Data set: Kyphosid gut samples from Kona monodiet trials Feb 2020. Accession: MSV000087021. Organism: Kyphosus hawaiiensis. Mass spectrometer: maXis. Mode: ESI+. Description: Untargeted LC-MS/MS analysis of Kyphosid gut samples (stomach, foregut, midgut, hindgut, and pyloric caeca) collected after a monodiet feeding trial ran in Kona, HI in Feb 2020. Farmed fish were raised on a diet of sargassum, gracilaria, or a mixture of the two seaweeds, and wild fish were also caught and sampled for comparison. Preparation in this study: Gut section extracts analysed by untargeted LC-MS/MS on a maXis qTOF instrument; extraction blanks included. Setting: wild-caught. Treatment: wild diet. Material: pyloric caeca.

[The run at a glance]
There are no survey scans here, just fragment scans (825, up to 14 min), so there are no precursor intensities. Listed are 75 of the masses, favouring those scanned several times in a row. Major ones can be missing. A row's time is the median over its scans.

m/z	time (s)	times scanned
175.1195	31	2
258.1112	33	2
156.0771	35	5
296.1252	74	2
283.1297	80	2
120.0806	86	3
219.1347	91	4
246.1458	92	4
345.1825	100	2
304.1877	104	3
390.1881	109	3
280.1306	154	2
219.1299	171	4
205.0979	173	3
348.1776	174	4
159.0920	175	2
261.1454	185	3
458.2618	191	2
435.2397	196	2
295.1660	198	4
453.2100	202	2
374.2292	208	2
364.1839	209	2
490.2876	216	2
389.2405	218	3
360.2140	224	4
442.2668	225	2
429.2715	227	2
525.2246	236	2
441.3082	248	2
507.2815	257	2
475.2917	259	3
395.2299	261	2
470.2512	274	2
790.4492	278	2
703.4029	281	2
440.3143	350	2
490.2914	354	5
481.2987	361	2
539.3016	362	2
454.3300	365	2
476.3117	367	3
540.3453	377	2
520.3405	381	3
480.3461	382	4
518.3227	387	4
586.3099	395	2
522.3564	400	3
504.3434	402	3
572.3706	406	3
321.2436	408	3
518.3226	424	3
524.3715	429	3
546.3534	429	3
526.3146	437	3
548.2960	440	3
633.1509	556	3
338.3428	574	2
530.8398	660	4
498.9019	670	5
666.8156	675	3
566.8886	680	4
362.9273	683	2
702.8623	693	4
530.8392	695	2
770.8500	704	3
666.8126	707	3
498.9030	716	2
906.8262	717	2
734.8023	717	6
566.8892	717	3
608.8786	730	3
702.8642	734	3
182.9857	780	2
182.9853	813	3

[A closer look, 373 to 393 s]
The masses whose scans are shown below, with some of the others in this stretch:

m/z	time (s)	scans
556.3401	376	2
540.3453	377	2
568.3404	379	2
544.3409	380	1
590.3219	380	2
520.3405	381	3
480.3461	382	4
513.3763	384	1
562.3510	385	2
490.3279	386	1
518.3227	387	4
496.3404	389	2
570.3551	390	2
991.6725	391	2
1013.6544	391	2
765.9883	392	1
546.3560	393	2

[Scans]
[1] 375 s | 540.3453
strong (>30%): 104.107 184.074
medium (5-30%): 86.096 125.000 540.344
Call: Ion formula C29H51NO6P+; adduct and structure open.
Peaks:
  540.344 = C29H51NO6P+ (precursor)
  184.074 = C5H15NO4P+
  125.000 = C2H6O4P+
  104.107 = C5H14NO+
  86.096 = C5H12N+

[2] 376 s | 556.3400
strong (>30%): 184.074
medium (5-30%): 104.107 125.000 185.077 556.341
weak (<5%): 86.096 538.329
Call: Lipid: LPC 21:5 (C29H50NO7P, [M+H]+). The chain is known only by its carbons and double bonds.
Peaks:
  556.341 = C29H51NO7P+ (precursor)
  184.074 = C5H15NO4P+
  125.000 = C2H6O4P+
  104.107 = C5H14NO+
  86.096 = C5H12N+

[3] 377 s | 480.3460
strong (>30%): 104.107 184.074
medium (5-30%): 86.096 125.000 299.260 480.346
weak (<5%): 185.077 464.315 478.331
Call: C24H51NO6P+; most likely C24H50NO6P as [M+H]+. No structure assigned. Class: Glycerophospholipids.
Peaks:
  480.346 = C24H51NO6P+ (precursor)
  184.074 = C5H15NO4P+
  125.000 = C2H6O4P+
  104.107 = C5H14NO+
  86.096 = C5H12N+

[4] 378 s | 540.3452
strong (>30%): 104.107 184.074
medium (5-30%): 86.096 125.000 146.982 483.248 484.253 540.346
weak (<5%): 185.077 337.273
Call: Ion formula C29H51NO6P+; adduct and structure open.
Peaks:
  540.346 = C29H51NO6P+ (precursor)
  184.074 = C5H15NO4P+
  125.000 = C2H6O4P+
  104.107 = C5H14NO+
  86.096 = C5H12N+

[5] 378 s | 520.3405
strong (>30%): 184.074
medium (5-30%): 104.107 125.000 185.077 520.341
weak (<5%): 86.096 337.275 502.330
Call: Level 3: LPC 18:2 | C26H50NO7P | [M+H]+. The chain is known only by its carbons and double bonds.
Peaks:
  520.341 = C26H51NO7P+ (precursor)
  184.074 = C5H15NO4P+
  125.000 = C2H6O4P+
  104.107 = C5H14NO+
  86.096 = C5H12N+

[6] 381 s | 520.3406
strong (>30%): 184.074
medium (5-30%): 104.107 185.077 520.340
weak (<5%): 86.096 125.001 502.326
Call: Fragments are those of a lysophosphatidylcholine. Mass fits LPC 18:2, C26H50NO7P, as [M+H]+.
Peaks:
  520.340 = C26H51NO7P+ (precursor)
  184.074 = C5H15NO4P+
  104.107 = C5H14NO+
  86.096 = C5H12N+

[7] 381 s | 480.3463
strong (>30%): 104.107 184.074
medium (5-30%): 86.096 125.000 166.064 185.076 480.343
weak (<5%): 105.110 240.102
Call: Ion formula C24H51NO6P+; adduct and structure open. Class: Glycerophospholipids.
Peaks:
  184.074 = C5H15NO4P+
  125.000 = C2H6O4P+
  104.107 = C5H14NO+
  86.096 = C5H12N+

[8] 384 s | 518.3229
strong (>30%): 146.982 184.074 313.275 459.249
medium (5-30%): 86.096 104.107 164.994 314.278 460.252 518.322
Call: Ion formula C24H50NNaO7P+; adduct and structure open. Class: Glycerophospholipids.
Peaks:
  518.322 = C24H50NNaO7P+ (precursor)
  459.249 = C21H41NaO7P+ loss of C3H9N
  146.982 = C2H5NaO4P+
  104.107 = C5H14NO+
  86.096 = C5H12N+

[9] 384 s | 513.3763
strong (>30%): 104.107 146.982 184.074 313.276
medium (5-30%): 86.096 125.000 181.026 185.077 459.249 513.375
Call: Fragments with one fitting formula: 104.107 C5H14NO+, 86.096 C5H12N+.

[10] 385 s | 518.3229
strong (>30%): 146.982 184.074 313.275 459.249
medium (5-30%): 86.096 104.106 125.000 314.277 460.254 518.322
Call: Level 3: C24H50NO7P | [M+Na]+ | LPC 16:0 or isomer. Compound class: lysophosphatidylcholine.
Peaks:
  518.322 = C24H50NNaO7P+ (precursor)
  459.249 = C21H41NaO7P+ loss of C3H9N
  313.275 = C19H37O3+
  146.982 = C2H5NaO4P+
  104.106 = C5H14NO+
  86.096 = C5H12N+

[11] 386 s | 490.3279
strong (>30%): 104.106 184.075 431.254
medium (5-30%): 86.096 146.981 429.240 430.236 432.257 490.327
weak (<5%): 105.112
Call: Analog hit: LPC O-18:0 | [M+Na]+ | delta -42.0470 | -C3H6. (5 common, 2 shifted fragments) Ion C23H50NNaO6P+, neutral C23H50NO6P. Likely change: C3H6 fewer (shorter chain). The formula is firmer than the structure.
Peaks:
  490.327 = C23H50NNaO6P+ (precursor)
  431.254 = C20H41NaO6P+ loss of C3H9N
  146.981 = C2H5NaO4P+
  104.106 = C5H14NO+
  86.096 = C5H12N+

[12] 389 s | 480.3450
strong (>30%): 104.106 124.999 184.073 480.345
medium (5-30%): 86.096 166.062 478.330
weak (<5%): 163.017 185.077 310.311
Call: C24H51NO6P+; most likely C24H50NO6P as [M+H]+. No structure assigned. Class: Glycerophospholipids.
Peaks:
  480.345 = C24H51NO6P+ (precursor)
  184.073 = C5H15NO4P+
  166.062 = C5H13NO3P+
  124.999 = C2H6O4P+
  104.106 = C5H14NO+
  86.096 = C5H12N+

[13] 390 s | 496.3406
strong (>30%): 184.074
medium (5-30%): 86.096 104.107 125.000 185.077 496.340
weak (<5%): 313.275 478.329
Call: Elutes with scan 10, and together they fit one molecule, C24H50NO7P, as [M+Na]+ there and [M+H]+ here. lysophosphatidylcholine; LPC 16:0; C24H50NO7P; [M+H]+.
Peaks:
  496.340 = C24H51NO7P+ (precursor)
  478.329 = C24H49NO6P+ loss of H2O
  313.275 = C19H37O3+ loss of C5H14NO4P
  184.074 = C5H15NO4P+
  125.000 = C2H6O4P+
  104.107 = C5H14NO+
  86.096 = C5H12N+

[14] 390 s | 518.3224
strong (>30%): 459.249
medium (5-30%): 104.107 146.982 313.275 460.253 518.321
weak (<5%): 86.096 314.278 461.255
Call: Comes out with scan 13, and the two masses fit one molecule, C24H50NO7P, as [M+H]+ there and [M+Na]+ here. [M+Na]+ of C24H50NO7P. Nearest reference: LPC 16:0; the fit is partial. Branching and the place of the chain on the backbone are not determined. Class: lysophosphatidylcholine.
Peaks:
  518.321 = C24H50NNaO7P+ (precursor)
  459.249 = C21H41NaO7P+ loss of C3H9N
  146.982 = C2H5NaO4P+
  104.107 = C5H14NO+
  86.096 = C5H12N+

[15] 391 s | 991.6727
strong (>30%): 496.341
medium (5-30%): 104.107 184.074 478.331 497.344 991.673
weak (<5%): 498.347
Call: Appears at about the same time as scan 13, and the two masses fit one molecule, C24H50NO7P, as [M+H]+ there and [2M+H]+ here. That would make the ion C48H101N2O14P2+.
Peaks:
  991.673 = C48H101N2O14P2+ (precursor)
  104.107 = C5H14NO+

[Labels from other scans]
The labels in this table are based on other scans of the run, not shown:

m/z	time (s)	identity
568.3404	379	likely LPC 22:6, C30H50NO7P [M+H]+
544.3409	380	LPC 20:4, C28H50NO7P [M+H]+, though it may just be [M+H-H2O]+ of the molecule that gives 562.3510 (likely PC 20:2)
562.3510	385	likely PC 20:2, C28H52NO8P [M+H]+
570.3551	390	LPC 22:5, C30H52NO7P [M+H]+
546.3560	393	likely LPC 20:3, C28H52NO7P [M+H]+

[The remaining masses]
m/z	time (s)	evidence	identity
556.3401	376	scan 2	LPC 21:5, C29H50NO7P [M+H]+
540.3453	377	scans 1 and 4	C29H51NO6P+
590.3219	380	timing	probably [M+Na]+ of the molecule that gives 568.3404 (likely LPC 22:6)
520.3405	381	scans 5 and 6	LPC 18:2, C26H50NO7P [M+H]+
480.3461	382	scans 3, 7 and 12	probably C24H50NO6P [M+H]+
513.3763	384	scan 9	unlabelled
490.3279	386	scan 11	probably C23H50NO6P [M+Na]+
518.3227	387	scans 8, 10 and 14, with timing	probably [M+Na]+ of the molecule that gives 496.3404 (LPC 16:0)
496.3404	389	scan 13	LPC 16:0, C24H50NO7P [M+H]+
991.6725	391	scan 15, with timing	probably [2M+H]+ of the molecule that gives 496.3404 (LPC 16:0)
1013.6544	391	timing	probably [2M+Na]+ of the molecule that gives 496.3404 (LPC 16:0)
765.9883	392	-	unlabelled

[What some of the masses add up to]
- At 379 s, 2 masses probably come from one molecule, likely LPC 22:6 (C30H50NO7P): 568.3404 [M+H]+ and 590.3219 [M+Na]+.
- At 389 s, 4 masses probably come from one molecule, LPC 16:0 (C24H50NO7P): 496.3404 [M+H]+, 518.3227 [M+Na]+, 991.6725 [2M+H]+ and 1013.6544 [2M+Na]+.